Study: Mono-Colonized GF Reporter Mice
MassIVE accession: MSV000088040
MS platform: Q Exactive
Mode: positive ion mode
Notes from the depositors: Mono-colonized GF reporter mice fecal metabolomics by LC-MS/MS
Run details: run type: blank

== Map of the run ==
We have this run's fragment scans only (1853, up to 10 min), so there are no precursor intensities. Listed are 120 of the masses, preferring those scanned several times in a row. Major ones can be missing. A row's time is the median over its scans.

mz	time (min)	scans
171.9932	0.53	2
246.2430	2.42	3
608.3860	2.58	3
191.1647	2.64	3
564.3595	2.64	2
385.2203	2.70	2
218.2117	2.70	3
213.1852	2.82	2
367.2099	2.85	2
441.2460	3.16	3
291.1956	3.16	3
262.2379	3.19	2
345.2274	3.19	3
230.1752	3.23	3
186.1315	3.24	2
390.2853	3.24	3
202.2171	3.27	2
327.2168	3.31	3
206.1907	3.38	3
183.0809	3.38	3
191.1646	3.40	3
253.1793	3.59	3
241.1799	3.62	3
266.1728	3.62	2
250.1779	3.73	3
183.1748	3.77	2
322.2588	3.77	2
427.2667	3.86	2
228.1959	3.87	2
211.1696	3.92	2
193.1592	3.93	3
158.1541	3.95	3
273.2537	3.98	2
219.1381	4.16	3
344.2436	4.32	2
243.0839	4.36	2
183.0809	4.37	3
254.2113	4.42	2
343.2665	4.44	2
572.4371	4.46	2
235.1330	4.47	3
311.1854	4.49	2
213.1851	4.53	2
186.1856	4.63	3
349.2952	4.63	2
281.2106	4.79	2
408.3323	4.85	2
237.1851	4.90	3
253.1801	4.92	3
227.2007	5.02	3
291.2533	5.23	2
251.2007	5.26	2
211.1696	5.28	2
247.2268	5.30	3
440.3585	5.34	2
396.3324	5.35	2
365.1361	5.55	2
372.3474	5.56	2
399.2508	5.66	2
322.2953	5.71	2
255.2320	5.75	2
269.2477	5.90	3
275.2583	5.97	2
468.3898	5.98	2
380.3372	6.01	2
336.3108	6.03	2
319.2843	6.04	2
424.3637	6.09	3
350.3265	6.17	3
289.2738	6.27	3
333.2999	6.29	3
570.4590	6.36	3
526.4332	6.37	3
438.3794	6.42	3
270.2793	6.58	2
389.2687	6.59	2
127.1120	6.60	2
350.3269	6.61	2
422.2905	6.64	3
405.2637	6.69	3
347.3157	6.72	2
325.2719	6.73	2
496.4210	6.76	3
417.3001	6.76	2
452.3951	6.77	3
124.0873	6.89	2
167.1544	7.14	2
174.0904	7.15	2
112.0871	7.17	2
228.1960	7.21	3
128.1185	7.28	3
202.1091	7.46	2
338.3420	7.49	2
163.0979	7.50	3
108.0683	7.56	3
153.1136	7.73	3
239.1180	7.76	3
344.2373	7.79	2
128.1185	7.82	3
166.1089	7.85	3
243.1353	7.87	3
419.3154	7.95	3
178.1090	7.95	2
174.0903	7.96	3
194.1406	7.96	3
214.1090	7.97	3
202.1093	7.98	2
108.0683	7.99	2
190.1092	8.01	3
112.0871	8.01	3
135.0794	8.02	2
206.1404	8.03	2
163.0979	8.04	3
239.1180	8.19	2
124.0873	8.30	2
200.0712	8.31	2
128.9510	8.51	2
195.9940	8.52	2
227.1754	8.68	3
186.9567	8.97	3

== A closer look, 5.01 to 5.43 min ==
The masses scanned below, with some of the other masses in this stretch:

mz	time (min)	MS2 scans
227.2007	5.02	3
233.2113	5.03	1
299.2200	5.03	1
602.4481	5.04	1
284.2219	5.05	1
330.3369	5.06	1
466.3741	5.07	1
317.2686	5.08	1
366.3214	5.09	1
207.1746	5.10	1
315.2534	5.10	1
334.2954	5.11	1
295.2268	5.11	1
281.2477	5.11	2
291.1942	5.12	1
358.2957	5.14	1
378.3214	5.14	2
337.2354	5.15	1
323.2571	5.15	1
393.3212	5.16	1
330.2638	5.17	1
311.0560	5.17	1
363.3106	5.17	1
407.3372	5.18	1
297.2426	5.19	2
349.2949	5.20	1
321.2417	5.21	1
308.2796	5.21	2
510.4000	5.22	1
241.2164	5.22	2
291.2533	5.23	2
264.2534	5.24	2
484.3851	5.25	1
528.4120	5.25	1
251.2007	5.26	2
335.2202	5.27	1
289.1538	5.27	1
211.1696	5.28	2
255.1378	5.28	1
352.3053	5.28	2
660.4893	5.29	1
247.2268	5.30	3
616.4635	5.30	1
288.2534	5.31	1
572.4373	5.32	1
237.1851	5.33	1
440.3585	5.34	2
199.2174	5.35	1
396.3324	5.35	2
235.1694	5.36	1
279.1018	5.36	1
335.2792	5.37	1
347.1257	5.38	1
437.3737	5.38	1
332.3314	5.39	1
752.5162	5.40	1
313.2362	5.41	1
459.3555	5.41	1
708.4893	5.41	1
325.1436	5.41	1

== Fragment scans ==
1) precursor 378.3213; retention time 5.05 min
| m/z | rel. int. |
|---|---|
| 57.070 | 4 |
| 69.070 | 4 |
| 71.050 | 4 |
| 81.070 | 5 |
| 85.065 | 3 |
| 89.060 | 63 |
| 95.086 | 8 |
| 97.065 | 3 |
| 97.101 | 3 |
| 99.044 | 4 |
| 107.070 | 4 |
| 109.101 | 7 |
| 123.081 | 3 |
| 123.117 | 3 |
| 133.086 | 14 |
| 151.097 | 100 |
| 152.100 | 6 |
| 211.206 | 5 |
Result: Ion C20H44NO5+, likely [M+NH4]+ of C20H40O5; structure open. (p = 0.93).
Peak formulas, by exact mass: 151.097 C6H15O4+ | 109.101 C8H13+ | 95.086 C7H11+ | 81.070 C6H9+ | 71.050 C4H7O+ | 69.070 C5H9+ | 57.070 C4H9+

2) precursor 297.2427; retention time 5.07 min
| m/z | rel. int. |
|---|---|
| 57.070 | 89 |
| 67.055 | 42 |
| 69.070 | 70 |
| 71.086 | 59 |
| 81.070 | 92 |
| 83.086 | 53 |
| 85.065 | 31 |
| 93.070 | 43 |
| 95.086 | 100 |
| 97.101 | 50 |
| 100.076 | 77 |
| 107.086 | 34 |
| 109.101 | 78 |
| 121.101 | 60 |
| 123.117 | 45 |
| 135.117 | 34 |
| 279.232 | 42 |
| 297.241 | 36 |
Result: Ion formula C18H33O3+; adduct and structure open. (p = 1.00).
Peak formulas, by exact mass: 297.241 C18H33O3+ (precursor) | 279.232 C18H31O2+ (H2O lost) | 135.117 C10H15+ | 123.117 C9H15+ | 109.101 C8H13+ | 107.086 C8H11+ | 97.101 C7H13+ | 95.086 C7H11+ | 93.070 C7H9+ | 85.065 C5H9O+ | 83.086 C6H11+ | 81.070 C6H9+ | 71.086 C5H11+ | 69.070 C5H9+ | 67.055 C5H7+ | 57.070 C4H9+

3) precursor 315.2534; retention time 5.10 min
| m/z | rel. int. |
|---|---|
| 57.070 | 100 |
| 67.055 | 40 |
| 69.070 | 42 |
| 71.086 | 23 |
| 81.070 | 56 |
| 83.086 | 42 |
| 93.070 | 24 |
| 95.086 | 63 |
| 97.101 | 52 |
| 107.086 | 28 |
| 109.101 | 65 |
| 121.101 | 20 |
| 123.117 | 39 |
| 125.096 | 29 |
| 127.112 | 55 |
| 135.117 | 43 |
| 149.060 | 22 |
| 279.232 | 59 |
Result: A weak lead: FA 18:1;O2, C18H34O4, [M+H]+. (p = 0.58).
Peak formulas, by exact mass: 279.232 C18H31O2+ (2 H2O lost) | 135.117 C10H15+ | 127.112 C8H15O+ | 125.096 C8H13O+ | 123.117 C9H15+ | 109.101 C8H13+ | 107.086 C8H11+ | 97.101 C7H13+ | 95.086 C7H11+ | 93.070 C7H9+ | 83.086 C6H11+ | 81.070 C6H9+ | 71.086 C5H11+ | 69.070 C5H9+ | 67.055 C5H7+ | 57.070 C4H9+

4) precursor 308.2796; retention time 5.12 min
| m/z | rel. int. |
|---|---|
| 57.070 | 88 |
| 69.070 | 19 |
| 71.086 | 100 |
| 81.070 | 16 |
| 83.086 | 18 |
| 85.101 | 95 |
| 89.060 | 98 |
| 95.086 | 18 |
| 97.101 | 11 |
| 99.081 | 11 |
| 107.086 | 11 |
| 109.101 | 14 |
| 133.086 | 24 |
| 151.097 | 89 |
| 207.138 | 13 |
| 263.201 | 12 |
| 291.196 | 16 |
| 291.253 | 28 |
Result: Ion C16H38NO4+, likely [M+NH4]+ of C16H34O4; structure open. (p = 0.94). Likely class: Organooxygen compounds.
Peak formulas, by exact mass: 291.253 C16H35O4+ (NH3 lost) | 151.097 C6H15O4+ | 109.101 C8H13+ | 107.086 C8H11+ | 99.081 C6H11O+ | 97.101 C7H13+ | 95.086 C7H11+ | 85.101 C6H13+ | 83.086 C6H11+ | 81.070 C6H9+ | 71.086 C5H11+ | 69.070 C5H9+ | 57.070 C4H9+
Candidates for C16H34O4 [M+NH4]+, with the chance of each: 2-[2-(2-decoxyethoxy)ethoxy]ethanol, CCCCCCCCCCOCCOCCOCCO (32%) | 2-[2-[2-(7-methylnonoxy)ethoxy]ethoxy]ethanol, CCC(C)CCCCCCOCCOCCOCCO (6%) | 2-[2-[2-(8-methylnonoxy)ethoxy]ethoxy]ethanol, CC(C)CCCCCCCOCCOCCOCCO (5%) | 2-[2-[2-(3-methylnonoxy)ethoxy]ethoxy]ethanol, CCCCCCC(C)CCOCCOCCOCCO (4%) | 2-[2-[2-(2-methylnonoxy)ethoxy]ethoxy]ethanol, CCCCCCCC(C)COCCOCCOCCO (3%) | other (50%)

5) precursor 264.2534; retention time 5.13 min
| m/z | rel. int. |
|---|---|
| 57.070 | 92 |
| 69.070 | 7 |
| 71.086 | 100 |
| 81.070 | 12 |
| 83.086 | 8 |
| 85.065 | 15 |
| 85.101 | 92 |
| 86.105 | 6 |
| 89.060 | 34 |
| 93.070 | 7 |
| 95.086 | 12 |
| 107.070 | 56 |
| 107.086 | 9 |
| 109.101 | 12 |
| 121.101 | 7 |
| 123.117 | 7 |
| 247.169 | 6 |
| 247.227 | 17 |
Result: Ion C14H34NO3+, likely [M+NH4]+ of C14H30O3; structure open. (p = 0.96).
Peak formulas, by exact mass: 247.227 C14H31O3+ (NH3 lost) | 123.117 C9H15+ | 109.101 C8H13+ | 107.086 C8H11+ | 107.070 C4H11O3+ | 95.086 C7H11+ | 93.070 C7H9+ | 85.101 C6H13+ | 85.065 C5H9O+ | 83.086 C6H11+ | 81.070 C6H9+ | 71.086 C5H11+ | 69.070 C5H9+ | 57.070 C4H9+
Candidates for C14H30O3 [M+NH4]+, with the chance of each: 2-(2-decoxyethoxy)ethanol, CCCCCCCCCCOCCOCCO (24%) | 2-[2-(8-methylnonoxy)ethoxy]ethanol, CC(C)CCCCCCCOCCOCCO (8%) | 2-[2-(7-methylnonoxy)ethoxy]ethanol, CCC(C)CCCCCCOCCOCCO (4%) | other (64%)

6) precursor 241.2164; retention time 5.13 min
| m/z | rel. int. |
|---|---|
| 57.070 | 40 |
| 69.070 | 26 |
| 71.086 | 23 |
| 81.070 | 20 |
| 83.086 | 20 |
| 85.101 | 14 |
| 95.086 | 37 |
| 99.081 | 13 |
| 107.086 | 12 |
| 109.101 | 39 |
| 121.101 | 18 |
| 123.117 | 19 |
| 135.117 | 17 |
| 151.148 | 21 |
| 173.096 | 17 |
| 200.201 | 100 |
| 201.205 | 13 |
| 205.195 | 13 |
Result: Ion formula C15H29O2+; adduct and structure open. (p = 1.00).
Peak formulas, by exact mass: 205.195 C15H25+ (2 H2O lost) | 151.148 C11H19+ (C4H10O2 lost) | 123.117 C9H15+ | 109.101 C8H13+ | 107.086 C8H11+ | 99.081 C6H11O+ | 95.086 C7H11+ | 85.101 C6H13+ | 83.086 C6H11+ | 81.070 C6H9+ | 71.086 C5H11+ | 69.070 C5H9+ | 57.070 C4H9+

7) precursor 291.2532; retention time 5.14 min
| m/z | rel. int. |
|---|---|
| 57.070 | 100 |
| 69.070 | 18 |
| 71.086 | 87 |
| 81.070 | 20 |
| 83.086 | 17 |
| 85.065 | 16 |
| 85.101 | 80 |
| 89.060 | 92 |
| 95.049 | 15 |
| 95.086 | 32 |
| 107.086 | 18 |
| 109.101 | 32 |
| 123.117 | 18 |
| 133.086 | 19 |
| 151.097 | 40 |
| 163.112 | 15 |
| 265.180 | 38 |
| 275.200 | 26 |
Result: Elutes with scan 4, and the two masses fit one molecule, C16H34O4, as [M+NH4]+ there and [M+H]+ here. [M+H]+ of C16H34O4; a weak lead is 2-[2-(2-decoxyethoxy)ethoxy]ethanol, CCCCCCCCCCOCCOCCOCCO or something close to it. (p = 0.51). Likely class: Organooxygen compounds.
Peak formulas, by exact mass: 151.097 C6H15O4+ | 123.117 C9H15+ | 109.101 C8H13+ | 107.086 C8H11+ | 95.086 C7H11+ | 95.049 C6H7O+ | 85.101 C6H13+ | 85.065 C5H9O+ | 83.086 C6H11+ | 81.070 C6H9+ | 71.086 C5H11+ | 69.070 C5H9+ | 57.070 C4H9+
Candidates for C16H34O4 [M+H]+, with the chance of each: 2-[2-(2-decoxyethoxy)ethoxy]ethanol, CCCCCCCCCCOCCOCCOCCO (43%) | other (57%)

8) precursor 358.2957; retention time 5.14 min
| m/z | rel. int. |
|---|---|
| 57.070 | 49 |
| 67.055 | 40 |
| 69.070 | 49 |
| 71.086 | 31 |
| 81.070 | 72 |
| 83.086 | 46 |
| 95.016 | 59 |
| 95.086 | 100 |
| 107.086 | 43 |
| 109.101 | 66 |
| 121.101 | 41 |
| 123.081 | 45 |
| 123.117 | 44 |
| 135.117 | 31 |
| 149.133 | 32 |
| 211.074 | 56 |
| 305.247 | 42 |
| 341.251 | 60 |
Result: Ion C20H40NO4+, likely [M+NH4]+ of C20H36O4; structure open. (p = 0.96).
Peak formulas, by exact mass: 305.247 C20H33O2+ (2 H2O + NH3 lost) | 149.133 C11H17+ | 135.117 C10H15+ | 123.117 C9H15+ | 123.081 C8H11O+ | 109.101 C8H13+ | 107.086 C8H11+ | 95.086 C7H11+ | 83.086 C6H11+ | 81.070 C6H9+ | 71.086 C5H11+ | 69.070 C5H9+ | 67.055 C5H7+ | 57.070 C4H9+

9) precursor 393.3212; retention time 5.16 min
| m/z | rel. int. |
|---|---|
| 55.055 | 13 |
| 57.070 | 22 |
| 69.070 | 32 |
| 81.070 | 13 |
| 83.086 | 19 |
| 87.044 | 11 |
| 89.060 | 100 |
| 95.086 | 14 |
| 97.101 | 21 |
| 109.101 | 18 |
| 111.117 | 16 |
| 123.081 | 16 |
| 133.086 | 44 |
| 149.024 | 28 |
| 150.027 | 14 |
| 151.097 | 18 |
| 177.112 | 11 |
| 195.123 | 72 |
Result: Ion C21H45O6+, likely [M+H]+ of C21H44O6; structure open. (p = 0.95).
Peak formulas, by exact mass: 195.123 C8H19O5+ | 151.097 C6H15O4+ | 123.081 C8H11O+ | 111.117 C8H15+ | 109.101 C8H13+ | 97.101 C7H13+ | 95.086 C7H11+ | 87.044 C4H7O2+ | 83.086 C6H11+ | 81.070 C6H9+ | 69.070 C5H9+ | 57.070 C4H9+ | 55.055 C4H7+

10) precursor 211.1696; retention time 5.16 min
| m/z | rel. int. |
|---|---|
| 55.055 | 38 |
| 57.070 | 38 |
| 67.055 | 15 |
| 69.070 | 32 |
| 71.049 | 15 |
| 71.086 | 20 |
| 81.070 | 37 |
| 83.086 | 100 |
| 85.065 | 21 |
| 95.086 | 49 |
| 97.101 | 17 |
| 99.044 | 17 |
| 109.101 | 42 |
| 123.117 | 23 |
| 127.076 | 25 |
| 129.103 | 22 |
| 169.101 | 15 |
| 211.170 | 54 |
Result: Precursor ion composition C13H23O2+; no structure assigned.
Peak formulas, by exact mass: 211.170 C13H23O2+ (precursor) | 127.076 C7H11O2+ (C6H12 lost) | 123.117 C9H15+ (C4H8O2 lost) | 109.101 C8H13+ | 99.044 C5H7O2+ | 97.101 C7H13+ | 95.086 C7H11+ | 85.065 C5H9O+ | 83.086 C6H11+ | 81.070 C6H9+ | 71.086 C5H11+ | 71.049 C4H7O+ | 69.070 C5H9+ | 67.055 C5H7+ | 57.070 C4H9+ | 55.055 C4H7+

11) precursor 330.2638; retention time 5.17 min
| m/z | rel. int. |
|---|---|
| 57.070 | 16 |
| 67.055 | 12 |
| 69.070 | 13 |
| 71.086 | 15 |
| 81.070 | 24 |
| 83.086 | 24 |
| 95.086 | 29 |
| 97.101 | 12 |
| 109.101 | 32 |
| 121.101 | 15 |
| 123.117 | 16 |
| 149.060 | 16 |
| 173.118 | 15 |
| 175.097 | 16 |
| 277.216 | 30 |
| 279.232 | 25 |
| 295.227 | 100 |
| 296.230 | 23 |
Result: Ion formula C18H36NO4+; adduct and structure open. (p = 1.00).
Peak formulas, by exact mass: 295.227 C18H31O3+ (H2O + NH3 lost) | 277.216 C18H29O2+ (2 H2O + NH3 lost) | 175.097 C8H15O4+ | 173.118 C9H17O3+ | 149.060 C9H9O2+ | 123.117 C9H15+ | 109.101 C8H13+ | 97.101 C7H13+ | 95.086 C7H11+ | 83.086 C6H11+ | 81.070 C6H9+ | 71.086 C5H11+ | 69.070 C5H9+ | 67.055 C5H7+ | 57.070 C4H9+

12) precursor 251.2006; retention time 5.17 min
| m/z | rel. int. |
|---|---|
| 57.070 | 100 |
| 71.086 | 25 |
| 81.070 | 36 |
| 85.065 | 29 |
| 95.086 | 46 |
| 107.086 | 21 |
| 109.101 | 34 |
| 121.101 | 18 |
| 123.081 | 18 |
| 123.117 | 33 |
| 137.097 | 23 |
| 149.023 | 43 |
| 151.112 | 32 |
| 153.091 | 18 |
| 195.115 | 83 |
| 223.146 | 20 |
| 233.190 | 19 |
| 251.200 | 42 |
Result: Ion formula C16H27O2+; adduct and structure open. (p = 1.00).
Peak formulas, by exact mass: 251.200 C16H27O2+ (precursor) | 233.190 C16H25O+ (H2O lost) | 153.091 C9H13O2+ (C7H14 lost) | 151.112 C10H15O+ | 137.097 C9H13O+ | 123.117 C9H15+ | 123.081 C8H11O+ | 109.101 C8H13+ | 107.086 C8H11+ | 95.086 C7H11+ | 85.065 C5H9O+ | 81.070 C6H9+ | 71.086 C5H11+ | 57.070 C4H9+

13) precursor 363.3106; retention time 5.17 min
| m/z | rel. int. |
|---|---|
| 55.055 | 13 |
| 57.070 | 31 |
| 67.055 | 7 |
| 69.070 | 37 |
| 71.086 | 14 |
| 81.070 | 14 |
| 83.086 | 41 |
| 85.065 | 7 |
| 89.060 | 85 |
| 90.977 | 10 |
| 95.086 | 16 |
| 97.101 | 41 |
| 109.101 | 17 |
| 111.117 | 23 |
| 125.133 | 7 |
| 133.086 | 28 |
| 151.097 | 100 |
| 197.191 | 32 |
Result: Ion C20H43O5+, likely [M+H]+ of C20H42O5; structure open. (p = 0.97).
Peak formulas, by exact mass: 197.191 C13H25O+ | 151.097 C6H15O4+ | 125.133 C9H17+ | 111.117 C8H15+ | 109.101 C8H13+ | 97.101 C7H13+ | 95.086 C7H11+ | 85.065 C5H9O+ | 83.086 C6H11+ | 81.070 C6H9+ | 71.086 C5H11+ | 69.070 C5H9+ | 67.055 C5H7+ | 57.070 C4H9+ | 55.055 C4H7+

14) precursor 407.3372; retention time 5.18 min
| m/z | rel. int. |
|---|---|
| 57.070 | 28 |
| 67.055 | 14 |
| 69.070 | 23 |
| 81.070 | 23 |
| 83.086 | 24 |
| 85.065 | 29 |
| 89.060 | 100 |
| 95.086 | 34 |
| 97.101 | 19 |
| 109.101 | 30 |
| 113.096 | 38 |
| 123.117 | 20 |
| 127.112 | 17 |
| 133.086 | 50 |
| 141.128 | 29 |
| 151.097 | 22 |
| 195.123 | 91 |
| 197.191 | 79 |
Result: Ion C22H47O6+, likely [M+H]+ of C22H46O6; structure open. (p = 0.81).
Peak formulas, by exact mass: 197.191 C13H25O+ | 195.123 C8H19O5+ | 151.097 C6H15O4+ | 141.128 C9H17O+ | 127.112 C8H15O+ | 123.117 C9H15+ | 113.096 C7H13O+ | 109.101 C8H13+ | 97.101 C7H13+ | 95.086 C7H11+ | 85.065 C5H9O+ | 83.086 C6H11+ | 81.070 C6H9+ | 69.070 C5H9+ | 67.055 C5H7+ | 57.070 C4H9+
Candidates for C22H46O6 [M+H]+, with the chance of each: Laureth-5, CCCCCCCCCCCCOCCOCCOCCOCCOCCO (21%) | CCCCCCCCCCCCC(O)COCCOCCOCCOCCO (7%) | other (72%)

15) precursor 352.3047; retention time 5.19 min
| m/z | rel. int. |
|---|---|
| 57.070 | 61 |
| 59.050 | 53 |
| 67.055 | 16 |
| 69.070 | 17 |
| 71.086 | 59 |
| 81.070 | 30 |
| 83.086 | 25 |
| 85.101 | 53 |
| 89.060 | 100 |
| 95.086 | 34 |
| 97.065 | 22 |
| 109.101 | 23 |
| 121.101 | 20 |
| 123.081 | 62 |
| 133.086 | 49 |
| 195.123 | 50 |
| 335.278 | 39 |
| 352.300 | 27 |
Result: Ion C18H42NO5+, likely [M+NH4]+ of C18H38O5; structure open. (p = 0.85). Likely class: Organooxygen compounds.
Peak formulas, by exact mass: 195.123 C8H19O5+ | 123.081 C8H11O+ | 109.101 C8H13+ | 97.065 C6H9O+ | 95.086 C7H11+ | 85.101 C6H13+ | 83.086 C6H11+ | 81.070 C6H9+ | 71.086 C5H11+ | 69.070 C5H9+ | 67.055 C5H7+ | 59.050 C3H7O+ | 57.070 C4H9+
Candidates for C18H38O5 [M+NH4]+, with the chance of each: 2-[2-[2-(2-decoxyethoxy)ethoxy]ethoxy]ethanol, CCCCCCCCCCOCCOCCOCCOCCO (9%) | CCCCCCCCOCC(C)OCC(C)OCCOCCO (in silico) (5%) | CCCCC(CC)COCC(C)OCC(C)OCCOCCO (in silico) (3%) | other (83%)

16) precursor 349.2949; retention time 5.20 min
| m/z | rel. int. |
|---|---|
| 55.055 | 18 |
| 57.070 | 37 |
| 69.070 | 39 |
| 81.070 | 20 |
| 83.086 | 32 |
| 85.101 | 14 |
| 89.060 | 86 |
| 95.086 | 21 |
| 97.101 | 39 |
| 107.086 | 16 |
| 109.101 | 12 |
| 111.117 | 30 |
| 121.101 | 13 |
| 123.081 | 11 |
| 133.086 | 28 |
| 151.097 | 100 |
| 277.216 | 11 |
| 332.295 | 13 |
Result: Ion C19H41O5+, likely [M+H]+ of C19H40O5; structure open. (p = 0.94).
Peak formulas, by exact mass: 151.097 C6H15O4+ | 123.081 C8H11O+ | 111.117 C8H15+ | 109.101 C8H13+ | 107.086 C8H11+ | 97.101 C7H13+ | 95.086 C7H11+ | 85.101 C6H13+ | 83.086 C6H11+ | 81.070 C6H9+ | 69.070 C5H9+ | 57.070 C4H9+ | 55.055 C4H7+

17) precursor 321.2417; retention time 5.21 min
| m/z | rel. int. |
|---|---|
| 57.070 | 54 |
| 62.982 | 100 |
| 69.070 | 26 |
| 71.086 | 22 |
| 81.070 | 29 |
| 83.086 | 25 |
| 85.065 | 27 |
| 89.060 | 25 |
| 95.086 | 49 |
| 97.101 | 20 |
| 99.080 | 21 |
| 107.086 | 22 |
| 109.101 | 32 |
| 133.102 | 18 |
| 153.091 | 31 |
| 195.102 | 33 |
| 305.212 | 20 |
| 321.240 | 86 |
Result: By mass alone: 133.102 C10H13+, 109.101 C8H13+, 107.086 C8H11+, 99.080 C6H11O+, 97.101 C7H13+, 95.086 C7H11+, 89.060 C4H9O2+, 85.065 C5H9O+, 83.086 C6H11+, 81.070 C6H9+, 71.086 C5H11+, 69.070 C5H9+, 57.070 C4H9+. Possible markers: 89.060 (polyethylene glycol unit).

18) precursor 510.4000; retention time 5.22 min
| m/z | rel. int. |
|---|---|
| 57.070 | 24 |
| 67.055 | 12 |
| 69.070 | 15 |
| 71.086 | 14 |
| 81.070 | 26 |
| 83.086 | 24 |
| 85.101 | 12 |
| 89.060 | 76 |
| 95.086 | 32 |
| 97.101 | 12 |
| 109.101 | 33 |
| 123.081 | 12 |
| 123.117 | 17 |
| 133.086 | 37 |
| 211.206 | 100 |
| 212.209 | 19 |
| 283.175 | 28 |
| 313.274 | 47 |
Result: Ion formula C26H56NO8+; adduct and structure open. This ion alone may not settle the call. (p = 0.93).
Peak formulas, by exact mass: 283.175 C12H27O7+ | 211.206 C14H27O+ | 133.086 C6H13O3+ | 123.117 C9H15+ | 123.081 C8H11O+ | 109.101 C8H13+ | 97.101 C7H13+ | 95.086 C7H11+ | 89.060 C4H9O2+ | 85.101 C6H13+ | 83.086 C6H11+ | 81.070 C6H9+ | 71.086 C5H11+ | 69.070 C5H9+ | 67.055 C5H7+ | 57.070 C4H9+

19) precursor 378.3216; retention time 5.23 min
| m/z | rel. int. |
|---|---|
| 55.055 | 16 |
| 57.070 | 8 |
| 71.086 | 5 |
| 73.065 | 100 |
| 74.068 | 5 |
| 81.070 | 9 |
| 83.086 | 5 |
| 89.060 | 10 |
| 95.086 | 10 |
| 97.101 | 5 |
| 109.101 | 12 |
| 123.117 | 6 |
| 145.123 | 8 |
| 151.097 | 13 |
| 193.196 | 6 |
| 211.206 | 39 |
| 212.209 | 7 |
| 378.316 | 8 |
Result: Ion C20H44NO5+, likely [M+NH4]+ of C20H40O5; structure open. (p = 0.87).
Peak formulas, by exact mass: 193.196 C14H25+ | 151.097 C6H15O4+ | 145.123 C8H17O2+ | 123.117 C9H15+ | 109.101 C8H13+ | 97.101 C7H13+ | 95.086 C7H11+ | 83.086 C6H11+ | 81.070 C6H9+ | 73.065 C4H9O+ | 71.086 C5H11+ | 57.070 C4H9+ | 55.055 C4H7+

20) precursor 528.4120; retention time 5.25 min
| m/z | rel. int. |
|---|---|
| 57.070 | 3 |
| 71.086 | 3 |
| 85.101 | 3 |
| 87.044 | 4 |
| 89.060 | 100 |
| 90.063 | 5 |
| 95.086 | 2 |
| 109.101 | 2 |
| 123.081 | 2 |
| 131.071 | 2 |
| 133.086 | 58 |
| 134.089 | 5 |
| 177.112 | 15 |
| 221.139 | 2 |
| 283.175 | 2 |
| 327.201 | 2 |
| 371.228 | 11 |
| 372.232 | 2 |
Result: Ion C26H58NO9+, likely [M+NH4]+ of C26H54O9; structure open. (p = 0.95).
Peak formulas, by exact mass: 371.228 C16H35O9+ | 177.112 C8H17O4+ | 133.086 C6H13O3+ | 89.060 C4H9O2+ | 87.044 C4H7O2+
Candidates for C26H54O9 [M+NH4]+, with the chance of each: CCCCCCCCCCC(O)COCCOCCOCCOCCOCCOCCOCCO (15%) | OCCCCCCCCCCCCOCCOCCOCCOCCOCCOCCOCCO (in silico) (5%) | CCCCCCCCCCCC(O)OCCOCCOCCOCCOCCOCCOCCO (in silico) (3%) | other (77%)

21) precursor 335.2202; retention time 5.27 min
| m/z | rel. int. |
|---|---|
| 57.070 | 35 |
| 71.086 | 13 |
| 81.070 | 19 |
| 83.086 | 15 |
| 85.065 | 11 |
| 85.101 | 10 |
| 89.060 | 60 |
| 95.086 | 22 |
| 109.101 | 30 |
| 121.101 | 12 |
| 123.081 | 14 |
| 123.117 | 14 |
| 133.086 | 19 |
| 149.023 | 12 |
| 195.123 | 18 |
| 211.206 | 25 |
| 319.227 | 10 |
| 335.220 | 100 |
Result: Best ion formula, uncertain: C18H32NaO4+. This ion alone may not settle the call. (p = 0.65).
Peak formulas, by exact mass: 335.220 C18H32NaO4+ (precursor) | 211.206 C14H27O+ | 123.117 C9H15+ | 123.081 C8H11O+ | 109.101 C8H13+ | 95.086 C7H11+ | 85.101 C6H13+ | 85.065 C5H9O+ | 83.086 C6H11+ | 81.070 C6H9+ | 71.086 C5H11+ | 57.070 C4H9+

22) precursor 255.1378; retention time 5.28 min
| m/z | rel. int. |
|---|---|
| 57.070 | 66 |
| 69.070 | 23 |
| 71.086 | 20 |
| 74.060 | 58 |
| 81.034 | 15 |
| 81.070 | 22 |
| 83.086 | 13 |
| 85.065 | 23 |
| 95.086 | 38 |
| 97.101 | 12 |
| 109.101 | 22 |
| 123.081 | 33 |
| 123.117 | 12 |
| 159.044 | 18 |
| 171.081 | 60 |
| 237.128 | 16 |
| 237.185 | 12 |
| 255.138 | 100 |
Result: Ion formula C17H19O2+; adduct and structure open. (p = 0.96).
Peak formulas, by exact mass: 255.138 C17H19O2+ (precursor) | 237.128 C17H17O+ (H2O lost) | 171.081 C12H11O+ (C5H8O lost) | 159.044 C10H7O2+ (C7H12 lost) | 123.117 C9H15+ | 123.081 C8H11O+ | 109.101 C8H13+ | 97.101 C7H13+ | 95.086 C7H11+ | 85.065 C5H9O+ | 83.086 C6H11+ | 81.070 C6H9+ | 81.034 C5H5O+ | 71.086 C5H11+ | 69.070 C5H9+ | 57.070 C4H9+

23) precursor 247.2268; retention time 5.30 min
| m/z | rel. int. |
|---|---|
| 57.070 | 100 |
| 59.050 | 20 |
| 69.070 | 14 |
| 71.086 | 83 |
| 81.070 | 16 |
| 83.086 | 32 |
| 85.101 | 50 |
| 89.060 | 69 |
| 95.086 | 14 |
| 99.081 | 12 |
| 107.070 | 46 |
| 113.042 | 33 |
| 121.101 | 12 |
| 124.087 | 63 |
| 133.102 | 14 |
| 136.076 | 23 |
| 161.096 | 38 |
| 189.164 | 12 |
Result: Appears at about the same time as scan 5, and together they fit one molecule, C14H30O3, as [M+NH4]+ there and [M+H]+ here. That would make the ion C14H31O3+.
Peak formulas, by exact mass: 107.070 C4H11O3+ | 99.081 C6H11O+ | 95.086 C7H11+ | 85.101 C6H13+ | 83.086 C6H11+ | 81.070 C6H9+ | 71.086 C5H11+ | 69.070 C5H9+ | 59.050 C3H7O+ | 57.070 C4H9+
Candidates for C14H30O3 [M+H]+, with the chance of each: 2-(2-decoxyethoxy)ethanol, CCCCCCCCCCOCCOCCO (41%) | other (59%)

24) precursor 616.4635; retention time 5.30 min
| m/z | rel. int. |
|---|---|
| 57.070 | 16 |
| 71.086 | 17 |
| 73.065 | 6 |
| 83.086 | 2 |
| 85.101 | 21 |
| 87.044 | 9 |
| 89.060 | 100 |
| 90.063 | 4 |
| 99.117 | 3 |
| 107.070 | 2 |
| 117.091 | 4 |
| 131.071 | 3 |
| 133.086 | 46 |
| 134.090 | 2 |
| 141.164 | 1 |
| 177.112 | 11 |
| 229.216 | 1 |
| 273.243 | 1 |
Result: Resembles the [M+NH4]+ spectrum of Polidocanol (CCCCCCCCCCCCOCCOCCOCCOCCOCCOCCOCCOCCOCCO, m/z 600.4681); the precursor differs by +O. Likely C30H62O11, observed as [M+NH4]+. Most simply an extra oxygen (hydroxylated or oxidized form), position undetermined. The link is tentative.
Peak formulas, by exact mass: 273.243 C16H33O3+ | 229.216 C14H29O2+ | 177.112 C8H17O4+ | 133.086 C6H13O3+ | 131.071 C6H11O3+ | 117.091 C6H13O2+ | 107.070 C4H11O3+ | 99.117 C7H15+ | 89.060 C4H9O2+ | 87.044 C4H7O2+ | 85.101 C6H13+ | 83.086 C6H11+ | 73.065 C4H9O+ | 71.086 C5H11+ | 57.070 C4H9+

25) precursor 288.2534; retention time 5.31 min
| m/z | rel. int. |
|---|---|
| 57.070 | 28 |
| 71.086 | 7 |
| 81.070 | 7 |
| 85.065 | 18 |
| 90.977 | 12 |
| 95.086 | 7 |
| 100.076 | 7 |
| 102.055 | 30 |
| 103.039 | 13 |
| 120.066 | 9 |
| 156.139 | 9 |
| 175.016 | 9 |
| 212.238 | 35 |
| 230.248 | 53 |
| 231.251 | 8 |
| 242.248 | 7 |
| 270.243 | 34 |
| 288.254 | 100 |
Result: Ion C16H34NO3+, likely [M+H]+ of C16H33NO3; structure open. (p = 0.92).
Peak formulas, by exact mass: 288.254 C16H34NO3+ (precursor) | 270.243 C16H32NO2+ (H2O lost) | 242.248 C15H32NO+ (CH2O2 lost) | 230.248 C14H32NO+ (C2H2O2 lost) | 212.238 C14H30N+ (C2H4O3 lost) | 156.139 C9H18NO+ | 120.066 C4H10NO3+ | 103.039 C4H7O3+ | 102.055 C4H8NO2+ | 100.076 C5H10NO+ | 95.086 C7H11+ | 85.065 C5H9O+ | 81.070 C6H9+ | 71.086 C5H11+ | 57.070 C4H9+

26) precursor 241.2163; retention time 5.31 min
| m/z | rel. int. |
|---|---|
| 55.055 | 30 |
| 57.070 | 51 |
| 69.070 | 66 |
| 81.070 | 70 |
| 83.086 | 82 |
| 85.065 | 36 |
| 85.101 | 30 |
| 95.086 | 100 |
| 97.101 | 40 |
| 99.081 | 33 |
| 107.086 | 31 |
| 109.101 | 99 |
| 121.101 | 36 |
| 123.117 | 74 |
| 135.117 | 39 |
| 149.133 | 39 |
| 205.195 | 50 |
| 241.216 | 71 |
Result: Ion formula C15H29O2+; adduct and structure open. (p = 0.99).
Peak formulas, by exact mass: 241.216 C15H29O2+ (precursor) | 205.195 C15H25+ (2 H2O lost) | 123.117 C9H15+ | 109.101 C8H13+ | 107.086 C8H11+ | 99.081 C6H11O+ | 97.101 C7H13+ | 95.086 C7H11+ | 85.101 C6H13+ | 85.065 C5H9O+ | 83.086 C6H11+ | 81.070 C6H9+ | 69.070 C5H9+ | 57.070 C4H9+ | 55.055 C4H7+

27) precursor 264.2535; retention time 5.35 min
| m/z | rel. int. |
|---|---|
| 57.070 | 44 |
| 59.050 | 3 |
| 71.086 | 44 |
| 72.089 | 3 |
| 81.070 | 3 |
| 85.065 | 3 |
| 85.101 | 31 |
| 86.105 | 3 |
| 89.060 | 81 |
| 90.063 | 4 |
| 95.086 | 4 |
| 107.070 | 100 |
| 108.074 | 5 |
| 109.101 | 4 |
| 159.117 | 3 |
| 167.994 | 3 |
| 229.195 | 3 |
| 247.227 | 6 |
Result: Ion C14H34NO3+, likely [M+NH4]+ of C14H30O3; structure open. (p = 0.97).
Peak formulas, by exact mass: 247.227 C14H31O3+ (NH3 lost) | 107.070 C4H11O3+ | 95.086 C7H11+ | 85.101 C6H13+ | 71.086 C5H11+ | 57.070 C4H9+
Candidates for C14H30O3 [M+NH4]+, with the chance of each: 2-(2-decoxyethoxy)ethanol, CCCCCCCCCCOCCOCCO (24%) | 2-[2-(8-methylnonoxy)ethoxy]ethanol, CC(C)CCCCCCCOCCOCCO (8%) | 2-[2-(7-methylnonoxy)ethoxy]ethanol, CCC(C)CCCCCCOCCOCCO (4%) | other (64%)

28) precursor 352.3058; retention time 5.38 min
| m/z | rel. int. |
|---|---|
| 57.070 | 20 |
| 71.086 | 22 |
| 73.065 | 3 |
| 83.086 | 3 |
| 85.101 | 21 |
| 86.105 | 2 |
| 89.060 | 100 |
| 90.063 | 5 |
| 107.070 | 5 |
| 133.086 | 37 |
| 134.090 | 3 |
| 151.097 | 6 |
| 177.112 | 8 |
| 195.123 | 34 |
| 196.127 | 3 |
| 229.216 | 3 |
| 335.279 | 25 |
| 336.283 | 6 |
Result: Ion C18H42NO5+, likely [M+NH4]+ of C18H38O5; structure open. (p = 0.97). Likely class: Organooxygen compounds.
Peak formulas, by exact mass: 335.279 C18H39O5+ (NH3 lost) | 195.123 C8H19O5+ | 151.097 C6H15O4+ | 107.070 C4H11O3+ | 85.101 C6H13+ | 71.086 C5H11+ | 57.070 C4H9+
Candidates for C18H38O5 [M+NH4]+, with the chance of each: 2-[2-[2-(2-decoxyethoxy)ethoxy]ethoxy]ethanol, CCCCCCCCCCOCCOCCOCCOCCO (37%) | 2-[2-[2-[2-(8-methylnonoxy)ethoxy]ethoxy]ethoxy]ethanol, CC(C)CCCCCCCOCCOCCOCCOCCO (5%) | other (58%)

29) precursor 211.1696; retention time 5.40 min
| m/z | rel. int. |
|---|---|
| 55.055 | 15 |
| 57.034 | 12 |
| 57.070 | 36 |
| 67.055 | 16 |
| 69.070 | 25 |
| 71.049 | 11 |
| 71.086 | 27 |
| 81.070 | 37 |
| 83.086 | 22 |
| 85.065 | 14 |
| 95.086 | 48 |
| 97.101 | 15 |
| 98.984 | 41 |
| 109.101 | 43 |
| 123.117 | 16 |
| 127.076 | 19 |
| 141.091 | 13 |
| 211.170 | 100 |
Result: Ion formula C13H23O2+; adduct and structure open. (p = 1.00).
Peak formulas, by exact mass: 211.170 C13H23O2+ (precursor) | 141.091 C8H13O2+ (C5H10 lost) | 127.076 C7H11O2+ (C6H12 lost) | 123.117 C9H15+ (C4H8O2 lost) | 109.101 C8H13+ | 97.101 C7H13+ | 95.086 C7H11+ | 85.065 C5H9O+ | 83.086 C6H11+ | 81.070 C6H9+ | 71.086 C5H11+ | 71.049 C4H7O+ | 69.070 C5H9+ | 67.055 C5H7+ | 57.070 C4H9+ | 57.034 C3H5O+ | 55.055 C4H7+

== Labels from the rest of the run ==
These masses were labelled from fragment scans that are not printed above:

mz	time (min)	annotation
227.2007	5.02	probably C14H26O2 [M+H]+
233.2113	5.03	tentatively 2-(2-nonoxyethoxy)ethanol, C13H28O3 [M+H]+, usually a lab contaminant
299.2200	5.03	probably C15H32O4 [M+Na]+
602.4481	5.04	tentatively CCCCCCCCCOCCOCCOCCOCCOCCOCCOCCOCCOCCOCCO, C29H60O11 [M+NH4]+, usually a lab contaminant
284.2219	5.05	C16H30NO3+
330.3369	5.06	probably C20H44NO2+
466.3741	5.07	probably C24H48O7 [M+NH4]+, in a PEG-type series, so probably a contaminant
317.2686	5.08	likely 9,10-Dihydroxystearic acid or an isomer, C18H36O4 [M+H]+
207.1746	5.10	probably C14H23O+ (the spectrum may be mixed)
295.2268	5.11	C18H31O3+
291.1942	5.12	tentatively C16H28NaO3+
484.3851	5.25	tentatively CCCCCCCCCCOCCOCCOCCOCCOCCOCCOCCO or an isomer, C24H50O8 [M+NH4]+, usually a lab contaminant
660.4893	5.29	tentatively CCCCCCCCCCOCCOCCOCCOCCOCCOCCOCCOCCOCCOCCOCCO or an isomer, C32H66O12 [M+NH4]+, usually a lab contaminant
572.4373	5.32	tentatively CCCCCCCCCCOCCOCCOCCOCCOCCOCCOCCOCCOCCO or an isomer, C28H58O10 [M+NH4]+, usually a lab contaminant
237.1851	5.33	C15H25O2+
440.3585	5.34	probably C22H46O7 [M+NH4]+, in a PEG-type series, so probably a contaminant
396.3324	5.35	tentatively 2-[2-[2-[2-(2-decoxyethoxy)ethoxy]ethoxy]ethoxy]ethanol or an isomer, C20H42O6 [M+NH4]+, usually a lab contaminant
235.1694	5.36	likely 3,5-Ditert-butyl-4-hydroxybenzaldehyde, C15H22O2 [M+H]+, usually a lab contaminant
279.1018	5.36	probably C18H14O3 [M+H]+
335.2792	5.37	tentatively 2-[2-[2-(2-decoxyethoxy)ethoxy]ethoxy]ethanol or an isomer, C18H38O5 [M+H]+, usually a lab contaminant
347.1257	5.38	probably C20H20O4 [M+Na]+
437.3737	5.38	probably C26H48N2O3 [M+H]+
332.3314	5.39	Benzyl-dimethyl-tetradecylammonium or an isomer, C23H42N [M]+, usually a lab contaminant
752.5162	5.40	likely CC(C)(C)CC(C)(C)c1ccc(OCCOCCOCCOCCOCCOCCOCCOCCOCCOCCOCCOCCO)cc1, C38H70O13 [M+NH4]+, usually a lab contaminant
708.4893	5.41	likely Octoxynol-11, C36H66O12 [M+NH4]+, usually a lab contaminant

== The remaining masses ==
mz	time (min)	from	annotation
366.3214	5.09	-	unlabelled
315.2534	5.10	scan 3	tentatively FA 18:1;O2, C18H34O4 [M+H]+
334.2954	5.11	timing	probably [M+NH4]+ of the molecule that gives 317.2686 (likely 9,10-Dihydroxystearic acid or an isomer)
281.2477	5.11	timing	probably [M+H-2H2O]+ of the molecule that gives 317.2686 (likely 9,10-Dihydroxystearic acid or an isomer)
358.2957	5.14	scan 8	probably C20H36O4 [M+NH4]+
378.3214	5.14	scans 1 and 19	probably C20H40O5 [M+NH4]+, in a PEG-type series, so probably a contaminant
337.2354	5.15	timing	probably [M+Na]+ of the molecule that gives 315.2534 (tentatively FA 18:1;O2)
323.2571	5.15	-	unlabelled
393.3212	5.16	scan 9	probably C21H44O6 [M+H]+
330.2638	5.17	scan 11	C18H36NO4+
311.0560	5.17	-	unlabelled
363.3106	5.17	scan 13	probably C20H42O5 [M+H]+
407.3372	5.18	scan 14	probably C22H46O6 [M+H]+
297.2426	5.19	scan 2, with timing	probably [M+H-H2O]+ of the molecule that gives 315.2534 (tentatively FA 18:1;O2)
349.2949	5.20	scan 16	probably C19H40O5 [M+H]+
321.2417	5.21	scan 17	unlabelled
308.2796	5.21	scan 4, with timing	probably [M+NH4]+ of the molecule that gives 291.2533 (tentatively 2-[2-(2-decoxyethoxy)ethoxy]ethanol or an isomer), usually a lab contaminant
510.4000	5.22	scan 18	probably C26H56NO8+, in a PEG-type series, so probably a contaminant
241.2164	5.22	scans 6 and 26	C15H29O2+
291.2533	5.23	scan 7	tentatively 2-[2-(2-decoxyethoxy)ethoxy]ethanol or an isomer, C16H34O4 [M+H]+, usually a lab contaminant
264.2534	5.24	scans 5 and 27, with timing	probably [M+NH4]+ of the molecule that gives 247.2268 (C14H30O3)
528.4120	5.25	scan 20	probably C26H54O9 [M+NH4]+, in a PEG-type series, so probably a contaminant
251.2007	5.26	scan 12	C16H27O2+
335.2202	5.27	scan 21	tentatively C18H32NaO4+
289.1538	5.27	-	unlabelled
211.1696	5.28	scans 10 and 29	C13H23O2+
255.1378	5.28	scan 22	C17H19O2+
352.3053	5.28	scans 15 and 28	probably C18H38O5 [M+NH4]+, in a PEG-type series, so probably a contaminant
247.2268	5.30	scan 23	probably C14H30O3 [M+H]+
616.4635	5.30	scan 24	probably C30H62O11 [M+NH4]+, in a PEG-type series, so probably a contaminant
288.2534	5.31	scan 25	probably C16H33NO3 [M+H]+
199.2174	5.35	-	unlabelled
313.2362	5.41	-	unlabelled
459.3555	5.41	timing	probably [M+Na]+ of the molecule that gives 437.3737 (C26H48N2O3)
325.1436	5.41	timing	probably [M+H]+ of the molecule that gives 347.1257 (C20H20O4)

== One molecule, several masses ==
- At 5.08 min, 3 masses probably come from one molecule, likely 9,10-Dihydroxystearic acid or an isomer (C18H36O4): 317.2686 [M+H]+, 334.2954 [M+NH4]+ and 281.2477 [M+H-2H2O]+.
- At 5.10 min, 3 masses probably come from one molecule, tentatively FA 18:1;O2 (C18H34O4): 315.2534 [M+H]+, 337.2354 [M+Na]+ and 297.2426 [M+H-H2O]+.
- At 5.23 min, 2 masses probably come from one molecule, tentatively 2-[2-(2-decoxyethoxy)ethoxy]ethanol or an isomer (C16H34O4), usually a lab contaminant: 291.2533 [M+H]+ and 308.2796 [M+NH4]+.
- At 5.30 min, 2 masses probably come from one molecule, C14H30O3: 247.2268 [M+H]+ and 264.2534 [M+NH4]+.
- At 5.38 min, 2 masses probably come from one molecule, C20H20O4: 347.1257 [M+Na]+ and 325.1436 [M+H]+.
- At 5.38 min, 2 masses probably come from one molecule, C26H48N2O3: 437.3737 [M+H]+ and 459.3555 [M+Na]+.